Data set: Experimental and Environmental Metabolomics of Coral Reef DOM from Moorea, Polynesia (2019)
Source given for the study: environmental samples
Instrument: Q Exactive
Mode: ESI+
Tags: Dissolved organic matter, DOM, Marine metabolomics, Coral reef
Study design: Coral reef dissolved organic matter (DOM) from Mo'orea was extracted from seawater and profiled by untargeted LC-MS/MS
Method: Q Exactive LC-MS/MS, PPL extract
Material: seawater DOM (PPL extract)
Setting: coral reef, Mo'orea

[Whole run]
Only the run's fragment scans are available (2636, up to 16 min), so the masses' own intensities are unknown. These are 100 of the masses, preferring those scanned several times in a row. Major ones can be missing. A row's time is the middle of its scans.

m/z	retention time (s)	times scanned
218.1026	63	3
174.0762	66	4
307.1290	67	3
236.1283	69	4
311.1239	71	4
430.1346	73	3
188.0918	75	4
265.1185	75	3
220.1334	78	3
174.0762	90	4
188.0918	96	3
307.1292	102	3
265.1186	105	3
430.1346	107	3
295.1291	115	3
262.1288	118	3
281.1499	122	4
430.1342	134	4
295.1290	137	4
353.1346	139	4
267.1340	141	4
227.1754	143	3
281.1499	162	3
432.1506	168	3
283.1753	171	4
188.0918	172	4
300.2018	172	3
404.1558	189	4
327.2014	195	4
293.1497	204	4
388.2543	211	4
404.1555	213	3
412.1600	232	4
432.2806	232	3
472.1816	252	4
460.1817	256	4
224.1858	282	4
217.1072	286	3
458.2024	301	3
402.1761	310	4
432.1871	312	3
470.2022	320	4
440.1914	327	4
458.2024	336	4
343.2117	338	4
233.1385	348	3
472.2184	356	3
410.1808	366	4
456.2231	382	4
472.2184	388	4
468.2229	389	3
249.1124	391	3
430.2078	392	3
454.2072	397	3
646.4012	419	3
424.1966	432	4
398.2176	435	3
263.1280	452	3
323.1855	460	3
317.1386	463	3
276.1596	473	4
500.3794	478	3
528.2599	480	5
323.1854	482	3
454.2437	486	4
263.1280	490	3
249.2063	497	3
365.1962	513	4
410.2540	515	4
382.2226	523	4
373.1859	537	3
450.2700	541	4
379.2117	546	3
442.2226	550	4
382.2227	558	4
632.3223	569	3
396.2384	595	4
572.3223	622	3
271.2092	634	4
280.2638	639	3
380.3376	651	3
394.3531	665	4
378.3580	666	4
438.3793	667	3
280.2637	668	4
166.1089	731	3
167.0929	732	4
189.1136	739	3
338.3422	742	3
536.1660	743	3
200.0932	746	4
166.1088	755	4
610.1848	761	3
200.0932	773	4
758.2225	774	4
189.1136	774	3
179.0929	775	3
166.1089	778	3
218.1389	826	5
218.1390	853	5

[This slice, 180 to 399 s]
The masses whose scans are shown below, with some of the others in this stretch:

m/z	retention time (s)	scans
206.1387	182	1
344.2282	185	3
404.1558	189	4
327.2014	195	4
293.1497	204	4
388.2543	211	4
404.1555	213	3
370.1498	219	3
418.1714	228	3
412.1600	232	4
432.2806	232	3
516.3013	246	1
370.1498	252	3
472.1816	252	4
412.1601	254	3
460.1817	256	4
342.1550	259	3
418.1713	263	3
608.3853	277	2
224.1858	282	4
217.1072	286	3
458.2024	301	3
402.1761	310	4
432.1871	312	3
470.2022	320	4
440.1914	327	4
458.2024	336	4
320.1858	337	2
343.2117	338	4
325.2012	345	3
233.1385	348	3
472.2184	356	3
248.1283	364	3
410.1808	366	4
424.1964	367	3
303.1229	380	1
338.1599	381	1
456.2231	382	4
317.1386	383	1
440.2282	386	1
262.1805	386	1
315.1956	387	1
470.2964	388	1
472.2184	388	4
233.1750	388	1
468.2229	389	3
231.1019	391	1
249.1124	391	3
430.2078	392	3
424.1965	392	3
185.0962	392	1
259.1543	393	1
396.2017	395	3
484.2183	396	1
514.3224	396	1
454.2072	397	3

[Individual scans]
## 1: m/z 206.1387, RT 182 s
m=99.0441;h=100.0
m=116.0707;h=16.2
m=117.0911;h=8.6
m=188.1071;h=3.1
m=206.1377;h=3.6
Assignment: Likely formula C9H16O4 ([M+NH4]+, ion C9H20NO4+). (p = 0.85).
Ranked candidates for C9H16O4 [M+NH4]+: 2-(2-ethoxyethoxy)ethyl prop-2-enoate, C=CC(=O)OCCOCCOCC: 23%; 1-(2-ethoxyethoxy)ethyl prop-2-enoate, C=CC(=O)OC(C)OCCOCC: 4%; something else: 73%
Peaks: 99.0441 = C5H7O2+; 117.0911 = C6H13O2+; 206.1377 = C9H20NO4+ precursor

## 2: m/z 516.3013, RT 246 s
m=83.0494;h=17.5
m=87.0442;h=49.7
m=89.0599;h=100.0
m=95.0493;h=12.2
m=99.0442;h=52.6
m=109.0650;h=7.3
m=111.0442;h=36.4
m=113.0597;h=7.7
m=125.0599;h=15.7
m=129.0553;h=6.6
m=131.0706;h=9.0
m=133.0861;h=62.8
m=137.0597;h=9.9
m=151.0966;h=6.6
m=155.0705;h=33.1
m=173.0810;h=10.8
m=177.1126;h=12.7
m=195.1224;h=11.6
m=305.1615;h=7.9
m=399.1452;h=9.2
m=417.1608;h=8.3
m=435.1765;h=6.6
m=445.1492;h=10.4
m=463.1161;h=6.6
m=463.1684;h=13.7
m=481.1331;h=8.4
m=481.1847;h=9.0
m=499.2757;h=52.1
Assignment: Likely formula C22H42O12 ([M+NH4]+, ion C22H46NO12+). (p = 0.97).
Ranked candidates for C22H42O12 [M+NH4]+: OCCOCCOCCOCCOC1COC2C(OCCOCCOCCOCCO)COC12: 27%; something else: 73%
Peaks: 83.0494 = C5H7O+; 87.0442 = C4H7O2+; 89.0599 = C4H9O2+; 95.0493 = C6H7O+; 99.0442 = C5H7O2+; 109.0650 = C7H9O+; 111.0442 = C6H7O2+; 113.0597 = C6H9O2+; 125.0599 = C7H9O2+; 129.0553 = C6H9O3+; 131.0706 = C6H11O3+; 133.0861 = C6H13O3+; 137.0597 = C8H9O2+; 151.0966 = C6H15O4+; 155.0705 = C8H11O3+; 173.0810 = C8H13O4+; 177.1126 = C8H17O4+; 195.1224 = C8H19O5+; 499.2757 = C22H43O12+

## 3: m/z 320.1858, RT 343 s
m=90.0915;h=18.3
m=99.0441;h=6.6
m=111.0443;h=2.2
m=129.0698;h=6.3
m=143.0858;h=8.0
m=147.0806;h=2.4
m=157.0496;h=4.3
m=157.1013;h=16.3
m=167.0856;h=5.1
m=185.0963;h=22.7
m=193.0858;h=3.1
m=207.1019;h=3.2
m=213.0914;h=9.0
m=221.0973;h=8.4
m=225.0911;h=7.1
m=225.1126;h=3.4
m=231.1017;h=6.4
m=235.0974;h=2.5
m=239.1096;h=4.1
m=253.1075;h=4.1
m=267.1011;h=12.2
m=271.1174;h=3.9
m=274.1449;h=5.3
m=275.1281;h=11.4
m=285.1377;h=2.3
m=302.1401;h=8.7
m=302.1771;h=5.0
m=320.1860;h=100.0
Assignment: Ion formula C18H26NO4+; adduct and structure open. (p = 0.99).
Peaks: 90.0915 = C4H12NO+; 99.0441 = C5H7O2+; 111.0443 = C6H7O2+; 129.0698 = C10H9+; 143.0858 = C11H11+; 147.0806 = C10H11O+; 157.0496 = C7H9O4+; 157.1013 = C12H13+; 167.0856 = C13H11+; 185.0963 = C13H13O+; 193.0858 = C11H13O3+; 207.1019 = C12H15O3+; 225.0911 = C15H13O2+; 225.1126 = C12H17O4+; 231.1017 = C14H15O3+; 235.0974 = C13H15O4+; 274.1449 = C16H20NO3+; 275.1281 = C16H19O4+; 320.1860 = C18H26NO4+ precursor

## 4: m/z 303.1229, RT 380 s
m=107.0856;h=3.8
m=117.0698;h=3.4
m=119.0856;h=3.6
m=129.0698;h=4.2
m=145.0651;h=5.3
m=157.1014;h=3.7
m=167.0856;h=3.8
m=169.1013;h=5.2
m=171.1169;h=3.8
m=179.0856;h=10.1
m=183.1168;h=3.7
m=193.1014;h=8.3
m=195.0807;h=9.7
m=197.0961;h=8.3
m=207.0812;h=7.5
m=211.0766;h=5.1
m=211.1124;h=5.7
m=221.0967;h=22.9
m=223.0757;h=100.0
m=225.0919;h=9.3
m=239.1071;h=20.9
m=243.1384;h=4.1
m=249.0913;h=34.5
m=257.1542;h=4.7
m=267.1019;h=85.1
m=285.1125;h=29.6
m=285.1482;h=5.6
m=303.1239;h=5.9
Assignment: Ion formula C17H19O5+; adduct and structure open. (p = 1.00).
Peaks: 129.0698 = C10H9+; 145.0651 = C10H9O+; 169.1013 = C13H13+; 179.0856 = C14H11+; 193.1014 = C15H13+; 195.0807 = C14H11O+; 197.0961 = C14H13O+; 207.0812 = C15H11O+; 211.0766 = C14H11O2+; 211.1124 = C15H15O+; 221.0967 = C16H13O+; 223.0757 = C15H11O2+; 225.0919 = C15H13O2+; 239.1071 = C16H15O2+; 249.0913 = C17H13O2+; 267.1019 = C17H15O3+; 285.1125 = C17H17O4+; 303.1239 = C17H19O5+ precursor

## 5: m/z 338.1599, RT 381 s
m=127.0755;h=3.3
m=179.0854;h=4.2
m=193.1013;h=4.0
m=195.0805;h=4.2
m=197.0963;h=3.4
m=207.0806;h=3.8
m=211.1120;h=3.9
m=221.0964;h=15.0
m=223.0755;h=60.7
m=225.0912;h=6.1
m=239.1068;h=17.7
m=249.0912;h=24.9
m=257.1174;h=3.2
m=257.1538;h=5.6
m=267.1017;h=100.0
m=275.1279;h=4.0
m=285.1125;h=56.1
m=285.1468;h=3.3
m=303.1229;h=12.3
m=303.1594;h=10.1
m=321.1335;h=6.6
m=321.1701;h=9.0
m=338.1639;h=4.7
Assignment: Ion formula C17H24NO6+; adduct and structure open. (p = 1.00).
Peaks: 179.0854 = C14H11+; 195.0805 = C14H11O+; 221.0964 = C16H13O+; 223.0755 = C15H11O2+; 225.0912 = C15H13O2+; 239.1068 = C16H15O2+; 249.0912 = C17H13O2+; 267.1017 = C17H15O3+; 285.1125 = C17H17O4+; 303.1229 = C17H19O5+; 321.1335 = C17H21O6+; 338.1639 = C17H24NO6+ precursor

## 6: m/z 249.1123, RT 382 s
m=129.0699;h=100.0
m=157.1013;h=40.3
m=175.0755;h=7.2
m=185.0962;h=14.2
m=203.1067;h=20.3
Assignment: Ion formula C14H17O4+; adduct and structure open. (p = 1.00).
Peaks: 129.0699 = C10H9+; 157.1013 = C12H13+; 175.0755 = C11H11O2+; 185.0962 = C13H13O+; 203.1067 = C13H15O2+

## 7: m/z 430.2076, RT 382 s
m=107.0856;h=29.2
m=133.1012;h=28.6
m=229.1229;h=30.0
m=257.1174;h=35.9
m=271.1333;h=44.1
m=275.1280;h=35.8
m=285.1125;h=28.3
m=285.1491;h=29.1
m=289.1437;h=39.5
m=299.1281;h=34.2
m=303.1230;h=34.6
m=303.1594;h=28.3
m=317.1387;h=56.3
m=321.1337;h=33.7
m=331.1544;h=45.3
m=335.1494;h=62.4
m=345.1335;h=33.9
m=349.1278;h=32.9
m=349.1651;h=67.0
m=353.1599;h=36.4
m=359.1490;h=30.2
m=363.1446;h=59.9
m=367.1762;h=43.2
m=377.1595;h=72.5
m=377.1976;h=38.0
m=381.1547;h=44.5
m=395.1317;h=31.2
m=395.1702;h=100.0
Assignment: Likely formula C20H28O9 ([M+NH4]+, ion C20H32NO9+). (p = 0.98).
Peaks: 107.0856 = C8H11+; 133.1012 = C10H13+; 229.1229 = C15H17O2+; 271.1333 = C17H19O3+; 285.1125 = C17H17O4+; 285.1491 = C18H21O3+; 289.1437 = C17H21O4+; 299.1281 = C18H19O4+; 303.1230 = C17H19O5+; 303.1594 = C18H23O4+; 317.1387 = C18H21O5+; 321.1337 = C17H21O6+; 331.1544 = C19H23O5+; 335.1494 = C18H23O6+; 345.1335 = C19H21O6+; 349.1278 = C18H21O7+; 349.1651 = C19H25O6+; 353.1599 = C18H25O7+; 359.1490 = C20H23O6+; 363.1446 = C19H23O7+; 367.1762 = C19H27O7+; 377.1595 = C20H25O7+; 381.1547 = C19H25O8+; 395.1702 = C20H27O8+

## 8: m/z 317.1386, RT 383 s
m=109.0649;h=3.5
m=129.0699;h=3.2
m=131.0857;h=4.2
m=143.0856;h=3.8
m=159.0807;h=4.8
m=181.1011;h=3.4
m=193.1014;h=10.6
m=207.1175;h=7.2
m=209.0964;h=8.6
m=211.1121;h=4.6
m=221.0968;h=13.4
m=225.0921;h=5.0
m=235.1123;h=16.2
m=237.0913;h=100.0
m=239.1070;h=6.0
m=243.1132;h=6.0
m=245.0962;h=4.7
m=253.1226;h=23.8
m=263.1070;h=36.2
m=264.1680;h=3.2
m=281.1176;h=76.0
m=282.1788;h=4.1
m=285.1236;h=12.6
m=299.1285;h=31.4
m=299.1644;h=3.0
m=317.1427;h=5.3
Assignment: Ion formula C18H21O5+; adduct and structure open. (p = 1.00).
Peaks: 131.0857 = C10H11+; 159.0807 = C11H11O+; 193.1014 = C15H13+; 207.1175 = C16H15+; 209.0964 = C15H13O+; 211.1121 = C15H15O+; 221.0968 = C16H13O+; 225.0921 = C15H13O2+; 235.1123 = C17H15O+; 237.0913 = C16H13O2+; 239.1070 = C16H15O2+; 245.0962 = C18H13O+; 253.1226 = C17H17O2+; 263.1070 = C18H15O2+; 281.1176 = C18H17O3+; 299.1285 = C18H19O4+

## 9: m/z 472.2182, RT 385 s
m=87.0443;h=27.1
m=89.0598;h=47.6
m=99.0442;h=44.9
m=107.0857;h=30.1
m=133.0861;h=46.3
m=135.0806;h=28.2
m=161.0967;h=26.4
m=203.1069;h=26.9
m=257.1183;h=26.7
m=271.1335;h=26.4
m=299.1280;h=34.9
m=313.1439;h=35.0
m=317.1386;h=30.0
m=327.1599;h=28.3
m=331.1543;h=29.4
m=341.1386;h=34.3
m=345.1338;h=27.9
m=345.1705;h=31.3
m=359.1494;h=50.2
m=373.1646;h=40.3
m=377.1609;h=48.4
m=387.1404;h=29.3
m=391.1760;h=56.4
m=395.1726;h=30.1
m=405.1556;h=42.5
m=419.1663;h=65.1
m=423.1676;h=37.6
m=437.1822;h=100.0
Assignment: Likely formula C22H30O10 ([M+NH4]+, ion C22H34NO10+). (p = 0.97).
Peaks: 87.0443 = C4H7O2+; 89.0598 = C4H9O2+; 99.0442 = C5H7O2+; 107.0857 = C8H11+; 133.0861 = C6H13O3+; 135.0806 = C9H11O+; 161.0967 = C11H13O+; 203.1069 = C13H15O2+; 257.1183 = C16H17O3+; 313.1439 = C19H21O4+; 327.1599 = C20H23O4+; 331.1543 = C19H23O5+; 341.1386 = C20H21O5+; 345.1338 = C19H21O6+; 345.1705 = C20H25O5+; 359.1494 = C20H23O6+; 373.1646 = C21H25O6+; 377.1609 = C20H25O7+; 391.1760 = C21H27O7+; 405.1556 = C21H25O8+; 437.1822 = C22H29O9+

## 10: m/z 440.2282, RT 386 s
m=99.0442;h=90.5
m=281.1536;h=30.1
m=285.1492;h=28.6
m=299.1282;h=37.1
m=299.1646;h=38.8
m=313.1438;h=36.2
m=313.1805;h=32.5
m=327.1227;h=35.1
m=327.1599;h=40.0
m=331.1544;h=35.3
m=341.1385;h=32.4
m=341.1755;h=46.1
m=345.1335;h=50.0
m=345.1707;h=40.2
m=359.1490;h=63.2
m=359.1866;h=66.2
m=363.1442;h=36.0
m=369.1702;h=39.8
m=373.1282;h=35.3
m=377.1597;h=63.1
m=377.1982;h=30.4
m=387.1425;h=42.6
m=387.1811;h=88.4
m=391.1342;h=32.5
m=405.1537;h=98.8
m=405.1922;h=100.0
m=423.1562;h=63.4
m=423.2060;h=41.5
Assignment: Likely formula C22H30O8 ([M+NH4]+, ion C22H34NO8+). (p = 0.94).
Peaks: 99.0442 = C5H7O2+; 281.1536 = C19H21O2+; 299.1646 = C19H23O3+; 313.1438 = C19H21O4+; 313.1805 = C20H25O3+; 327.1227 = C19H19O5+; 327.1599 = C20H23O4+; 331.1544 = C19H23O5+; 341.1385 = C20H21O5+; 341.1755 = C21H25O4+; 345.1335 = C19H21O6+; 345.1707 = C20H25O5+; 359.1490 = C20H23O6+; 359.1866 = C21H27O5+; 363.1442 = C19H23O7+; 369.1702 = C22H25O5+; 377.1597 = C20H25O7+; 387.1811 = C22H27O6+; 405.1922 = C22H29O7+

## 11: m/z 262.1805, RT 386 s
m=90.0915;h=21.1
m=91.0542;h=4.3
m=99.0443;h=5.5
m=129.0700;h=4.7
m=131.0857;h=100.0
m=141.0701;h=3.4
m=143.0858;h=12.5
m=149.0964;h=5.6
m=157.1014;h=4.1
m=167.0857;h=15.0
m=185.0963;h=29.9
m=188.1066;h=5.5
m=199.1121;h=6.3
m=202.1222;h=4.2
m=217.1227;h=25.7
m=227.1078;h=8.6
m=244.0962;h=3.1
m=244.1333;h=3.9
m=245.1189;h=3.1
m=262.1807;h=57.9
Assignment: Ion formula C16H24NO2+; adduct and structure open. (p = 0.97).
Peaks: 90.0915 = C4H12NO+; 91.0542 = C7H7+; 99.0443 = C5H7O2+; 129.0700 = C10H9+; 131.0857 = C10H11+; 143.0858 = C11H11+; 149.0964 = C10H13O+; 157.1014 = C12H13+; 167.0857 = C13H11+; 185.0963 = C13H13O+; 188.1066 = C12H14NO+; 199.1121 = C14H15O+; 202.1222 = C13H16NO+; 217.1227 = C14H17O2+; 262.1807 = C16H24NO2+ precursor

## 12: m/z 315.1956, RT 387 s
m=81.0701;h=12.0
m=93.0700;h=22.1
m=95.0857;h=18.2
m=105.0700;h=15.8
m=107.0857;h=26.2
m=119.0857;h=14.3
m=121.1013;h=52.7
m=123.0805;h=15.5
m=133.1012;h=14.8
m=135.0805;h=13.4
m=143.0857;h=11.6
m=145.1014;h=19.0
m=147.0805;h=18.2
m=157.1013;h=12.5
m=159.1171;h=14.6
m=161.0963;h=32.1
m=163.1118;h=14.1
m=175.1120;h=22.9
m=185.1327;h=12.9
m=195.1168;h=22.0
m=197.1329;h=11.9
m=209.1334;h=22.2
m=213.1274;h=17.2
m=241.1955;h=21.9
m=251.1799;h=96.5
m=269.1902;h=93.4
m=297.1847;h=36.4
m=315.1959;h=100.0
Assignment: Ion formula C20H27O3+; adduct and structure open. (p = 1.00).
Peaks: 81.0701 = C6H9+; 93.0700 = C7H9+; 95.0857 = C7H11+; 105.0700 = C8H9+; 107.0857 = C8H11+; 119.0857 = C9H11+; 121.1013 = C9H13+; 123.0805 = C8H11O+; 133.1012 = C10H13+; 135.0805 = C9H11O+; 143.0857 = C11H11+; 145.1014 = C11H13+; 147.0805 = C10H11O+; 157.1013 = C12H13+; 159.1171 = C12H15+; 161.0963 = C11H13O+; 163.1118 = C11H15O+; 175.1120 = C12H15O+; 185.1327 = C14H17+; 195.1168 = C15H15+; 197.1329 = C15H17+; 209.1334 = C16H17+; 213.1274 = C15H17O+; 241.1955 = C18H25+; 251.1799 = C19H23+; 269.1902 = C19H25O+; 297.1847 = C20H25O2+; 315.1959 = C20H27O3+ precursor

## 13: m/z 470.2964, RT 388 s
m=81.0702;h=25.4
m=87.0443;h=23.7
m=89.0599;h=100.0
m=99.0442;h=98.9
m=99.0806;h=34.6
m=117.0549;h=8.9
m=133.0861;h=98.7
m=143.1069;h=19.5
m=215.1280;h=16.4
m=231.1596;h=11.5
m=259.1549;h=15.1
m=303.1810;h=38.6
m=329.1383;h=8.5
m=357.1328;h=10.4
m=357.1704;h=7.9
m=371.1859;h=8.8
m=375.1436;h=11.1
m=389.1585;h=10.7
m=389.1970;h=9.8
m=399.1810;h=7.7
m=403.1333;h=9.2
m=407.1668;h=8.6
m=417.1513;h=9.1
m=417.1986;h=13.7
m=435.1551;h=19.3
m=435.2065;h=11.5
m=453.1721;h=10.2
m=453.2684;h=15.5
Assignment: Likely formula C21H40O10 ([M+NH4]+, ion C21H44NO10+). (p = 0.90).
Peaks: 81.0702 = C6H9+; 87.0443 = C4H7O2+; 89.0599 = C4H9O2+; 99.0442 = C5H7O2+; 99.0806 = C6H11O+; 117.0549 = C5H9O3+; 133.0861 = C6H13O3+; 143.1069 = C8H15O2+; 215.1280 = C11H19O4+; 231.1596 = C12H23O4+; 453.2684 = C21H41O10+

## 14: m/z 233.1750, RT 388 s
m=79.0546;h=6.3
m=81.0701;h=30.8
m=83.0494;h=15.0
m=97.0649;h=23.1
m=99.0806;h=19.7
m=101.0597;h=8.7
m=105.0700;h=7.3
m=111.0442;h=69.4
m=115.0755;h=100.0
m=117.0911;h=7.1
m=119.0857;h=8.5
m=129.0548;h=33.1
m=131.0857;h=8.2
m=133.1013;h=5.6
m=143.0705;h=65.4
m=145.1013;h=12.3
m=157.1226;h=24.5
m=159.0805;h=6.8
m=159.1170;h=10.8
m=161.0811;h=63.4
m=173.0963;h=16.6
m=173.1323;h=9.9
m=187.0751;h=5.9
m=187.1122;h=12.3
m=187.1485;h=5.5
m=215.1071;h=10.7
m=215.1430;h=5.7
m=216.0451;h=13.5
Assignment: Ion formula C12H25O4+; adduct and structure open. (p = 0.97).
Peaks: 79.0546 = C6H7+; 81.0701 = C6H9+; 83.0494 = C5H7O+; 97.0649 = C6H9O+; 99.0806 = C6H11O+; 101.0597 = C5H9O2+; 105.0700 = C8H9+; 111.0442 = C6H7O2+; 115.0755 = C6H11O2+; 117.0911 = C6H13O2+; 119.0857 = C9H11+; 131.0857 = C10H11+; 133.1013 = C10H13+; 145.1013 = C11H13+; 157.1226 = C9H17O2+; 161.0811 = C7H13O4+

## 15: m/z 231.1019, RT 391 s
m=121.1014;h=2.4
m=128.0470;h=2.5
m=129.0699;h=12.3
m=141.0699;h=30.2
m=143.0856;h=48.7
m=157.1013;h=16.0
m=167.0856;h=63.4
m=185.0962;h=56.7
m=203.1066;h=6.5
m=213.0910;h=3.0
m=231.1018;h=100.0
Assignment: Ion formula C14H15O3+; adduct and structure open. (p = 1.00).
Peaks: 129.0699 = C10H9+; 141.0699 = C11H9+; 143.0856 = C11H11+; 157.1013 = C12H13+; 167.0856 = C13H11+; 185.0962 = C13H13O+; 203.1066 = C13H15O2+; 213.0910 = C14H13O2+; 231.1018 = C14H15O3+ precursor

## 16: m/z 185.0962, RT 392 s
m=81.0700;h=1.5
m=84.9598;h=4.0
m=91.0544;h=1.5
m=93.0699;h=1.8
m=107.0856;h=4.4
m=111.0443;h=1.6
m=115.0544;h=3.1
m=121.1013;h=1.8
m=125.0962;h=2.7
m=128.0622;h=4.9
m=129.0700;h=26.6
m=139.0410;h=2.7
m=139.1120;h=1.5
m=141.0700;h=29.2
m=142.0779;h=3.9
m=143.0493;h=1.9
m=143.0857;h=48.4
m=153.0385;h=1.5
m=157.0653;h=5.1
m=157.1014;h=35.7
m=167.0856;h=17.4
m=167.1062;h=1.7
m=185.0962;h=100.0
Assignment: Ion formula C13H13O+; adduct and structure open. (p = 1.00).
Peaks: 115.0544 = C9H7+; 128.0622 = C10H8+•; 129.0700 = C10H9+; 141.0700 = C11H9+; 143.0857 = C11H11+; 157.0653 = C11H9O+; 157.1014 = C12H13+; 167.0856 = C13H11+; 185.0962 = C13H13O+ precursor

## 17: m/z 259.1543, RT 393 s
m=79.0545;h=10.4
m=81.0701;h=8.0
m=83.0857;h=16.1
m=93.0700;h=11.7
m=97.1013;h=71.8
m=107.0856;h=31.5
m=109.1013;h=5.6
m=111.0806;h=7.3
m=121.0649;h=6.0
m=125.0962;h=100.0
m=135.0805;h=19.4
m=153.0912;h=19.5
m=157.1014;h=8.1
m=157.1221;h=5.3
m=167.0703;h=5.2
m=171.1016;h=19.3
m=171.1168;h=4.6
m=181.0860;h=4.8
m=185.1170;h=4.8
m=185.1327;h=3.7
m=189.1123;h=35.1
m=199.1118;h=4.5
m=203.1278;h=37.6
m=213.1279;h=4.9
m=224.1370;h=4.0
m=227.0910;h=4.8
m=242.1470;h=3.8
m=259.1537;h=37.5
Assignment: Ion formula C13H23O5+; adduct and structure open. (p = 1.00).
Peaks: 79.0545 = C6H7+; 81.0701 = C6H9+; 83.0857 = C6H11+; 93.0700 = C7H9+; 97.1013 = C7H13+; 107.0856 = C8H11+; 109.1013 = C8H13+; 111.0806 = C7H11O+; 121.0649 = C8H9O+; 125.0962 = C8H13O+; 135.0805 = C9H11O+; 153.0912 = C9H13O2+; 157.1014 = C12H13+; 157.1221 = C9H17O2+; 171.1016 = C9H15O3+; 181.0860 = C10H13O3+; 185.1170 = C10H17O3+; 189.1123 = C9H17O4+; 203.1278 = C10H19O4+; 259.1537 = C13H23O5+ precursor

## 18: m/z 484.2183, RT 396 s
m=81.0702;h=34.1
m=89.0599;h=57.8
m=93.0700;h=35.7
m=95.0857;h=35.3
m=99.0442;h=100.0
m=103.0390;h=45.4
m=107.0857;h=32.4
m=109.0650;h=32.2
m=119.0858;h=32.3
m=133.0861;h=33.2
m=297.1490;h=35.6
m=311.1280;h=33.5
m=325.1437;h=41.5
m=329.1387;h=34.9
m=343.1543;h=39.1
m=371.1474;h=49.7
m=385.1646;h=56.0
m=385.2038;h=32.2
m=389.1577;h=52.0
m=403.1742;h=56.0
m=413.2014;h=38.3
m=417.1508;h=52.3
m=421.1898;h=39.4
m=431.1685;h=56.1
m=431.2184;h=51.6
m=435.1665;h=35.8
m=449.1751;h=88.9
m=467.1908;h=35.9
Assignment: Likely formula C23H30O10 ([M+NH4]+, ion C23H34NO10+). (p = 0.95).
Peaks: 81.0702 = C6H9+; 89.0599 = C4H9O2+; 93.0700 = C7H9+; 95.0857 = C7H11+; 99.0442 = C5H7O2+; 103.0390 = C4H7O3+; 107.0857 = C8H11+; 109.0650 = C7H9O+; 119.0858 = C9H11+; 133.0861 = C6H13O3+; 325.1437 = C20H21O4+; 343.1543 = C20H23O5+; 385.1646 = C22H25O6+; 403.1742 = C22H27O7+; 435.1665 = C22H27O9+; 467.1908 = C23H31O10+

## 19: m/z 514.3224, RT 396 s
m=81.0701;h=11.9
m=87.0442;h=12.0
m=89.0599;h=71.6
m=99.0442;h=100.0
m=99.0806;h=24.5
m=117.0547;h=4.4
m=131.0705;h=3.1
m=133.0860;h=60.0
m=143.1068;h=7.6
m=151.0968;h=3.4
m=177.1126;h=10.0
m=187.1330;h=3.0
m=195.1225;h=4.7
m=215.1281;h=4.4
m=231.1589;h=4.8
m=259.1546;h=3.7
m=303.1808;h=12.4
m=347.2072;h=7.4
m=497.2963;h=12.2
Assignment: Likely formula C23H44O11 ([M+NH4]+, ion C23H48NO11+). (p = 0.96).
Peaks: 81.0701 = C6H9+; 87.0442 = C4H7O2+; 89.0599 = C4H9O2+; 99.0442 = C5H7O2+; 99.0806 = C6H11O+; 117.0547 = C5H9O3+; 133.0860 = C6H13O3+; 143.1068 = C8H15O2+; 177.1126 = C8H17O4+; 195.1225 = C8H19O5+; 215.1281 = C11H19O4+; 231.1589 = C12H23O4+; 497.2963 = C23H45O11+

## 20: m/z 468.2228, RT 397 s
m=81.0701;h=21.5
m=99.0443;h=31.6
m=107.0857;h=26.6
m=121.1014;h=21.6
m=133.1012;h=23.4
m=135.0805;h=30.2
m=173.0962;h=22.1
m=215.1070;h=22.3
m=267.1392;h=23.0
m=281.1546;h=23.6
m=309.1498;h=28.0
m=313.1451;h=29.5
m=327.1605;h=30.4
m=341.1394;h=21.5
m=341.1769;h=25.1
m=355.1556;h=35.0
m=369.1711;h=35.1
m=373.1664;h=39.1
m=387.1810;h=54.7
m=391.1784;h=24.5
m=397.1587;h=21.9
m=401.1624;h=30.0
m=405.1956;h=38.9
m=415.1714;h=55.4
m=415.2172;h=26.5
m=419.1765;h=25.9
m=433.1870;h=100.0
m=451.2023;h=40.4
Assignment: Likely formula C23H30O9 ([M+NH4]+, ion C23H34NO9+). (p = 0.96).
Peaks: 81.0701 = C6H9+; 99.0443 = C5H7O2+; 107.0857 = C8H11+; 121.1014 = C9H13+; 133.1012 = C10H13+; 135.0805 = C9H11O+; 173.0962 = C12H13O+; 215.1070 = C14H15O2+; 309.1498 = C20H21O3+; 327.1605 = C20H23O4+; 341.1394 = C20H21O5+; 369.1711 = C22H25O5+; 387.1810 = C22H27O6+; 433.1870 = C23H29O8+

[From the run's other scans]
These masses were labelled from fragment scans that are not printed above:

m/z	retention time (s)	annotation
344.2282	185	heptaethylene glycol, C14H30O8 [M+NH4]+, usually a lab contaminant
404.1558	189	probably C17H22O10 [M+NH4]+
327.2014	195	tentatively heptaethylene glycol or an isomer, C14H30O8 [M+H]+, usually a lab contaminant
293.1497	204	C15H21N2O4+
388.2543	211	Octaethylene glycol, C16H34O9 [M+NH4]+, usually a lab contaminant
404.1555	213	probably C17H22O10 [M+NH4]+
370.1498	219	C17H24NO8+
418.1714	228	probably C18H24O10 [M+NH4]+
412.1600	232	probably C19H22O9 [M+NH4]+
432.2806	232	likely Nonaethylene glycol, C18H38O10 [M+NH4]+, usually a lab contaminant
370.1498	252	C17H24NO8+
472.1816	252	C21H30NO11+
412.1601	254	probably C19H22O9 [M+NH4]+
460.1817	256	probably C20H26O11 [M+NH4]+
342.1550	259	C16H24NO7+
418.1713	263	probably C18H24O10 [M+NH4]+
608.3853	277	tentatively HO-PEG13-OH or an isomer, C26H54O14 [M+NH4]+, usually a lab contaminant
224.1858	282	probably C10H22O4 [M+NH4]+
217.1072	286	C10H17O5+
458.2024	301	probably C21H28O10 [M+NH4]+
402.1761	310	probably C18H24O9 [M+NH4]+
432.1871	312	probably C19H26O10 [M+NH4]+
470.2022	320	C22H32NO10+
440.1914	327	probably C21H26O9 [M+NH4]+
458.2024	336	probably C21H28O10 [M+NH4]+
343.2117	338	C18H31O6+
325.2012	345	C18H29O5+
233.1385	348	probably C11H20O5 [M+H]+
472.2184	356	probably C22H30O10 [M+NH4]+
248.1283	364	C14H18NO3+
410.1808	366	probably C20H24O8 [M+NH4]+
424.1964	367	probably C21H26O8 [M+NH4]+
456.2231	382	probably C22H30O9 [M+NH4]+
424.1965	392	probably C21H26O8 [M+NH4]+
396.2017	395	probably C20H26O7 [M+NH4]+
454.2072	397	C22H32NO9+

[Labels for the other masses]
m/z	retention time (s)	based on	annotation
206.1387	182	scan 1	probably C9H16O4 [M+NH4]+
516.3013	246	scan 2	probably C22H42O12 [M+NH4]+
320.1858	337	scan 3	C18H26NO4+
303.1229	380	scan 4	C17H19O5+
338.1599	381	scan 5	C17H24NO6+
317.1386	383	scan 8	C18H21O5+
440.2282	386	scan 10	probably C22H30O8 [M+NH4]+
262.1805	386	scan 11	C16H24NO2+
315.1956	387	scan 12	C20H27O3+
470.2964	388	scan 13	probably C21H40O10 [M+NH4]+, in a PEG-type series, so probably a contaminant
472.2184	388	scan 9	probably C22H30O10 [M+NH4]+
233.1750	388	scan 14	C12H25O4+
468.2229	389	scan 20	probably C23H30O9 [M+NH4]+
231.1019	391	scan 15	C14H15O3+
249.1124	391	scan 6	C14H17O4+
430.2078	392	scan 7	probably C20H28O9 [M+NH4]+
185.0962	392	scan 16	C13H13O+
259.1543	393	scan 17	C13H23O5+
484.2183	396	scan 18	probably C23H30O10 [M+NH4]+
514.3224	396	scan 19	probably C23H44O11 [M+NH4]+, in a PEG-type series, so probably a contaminant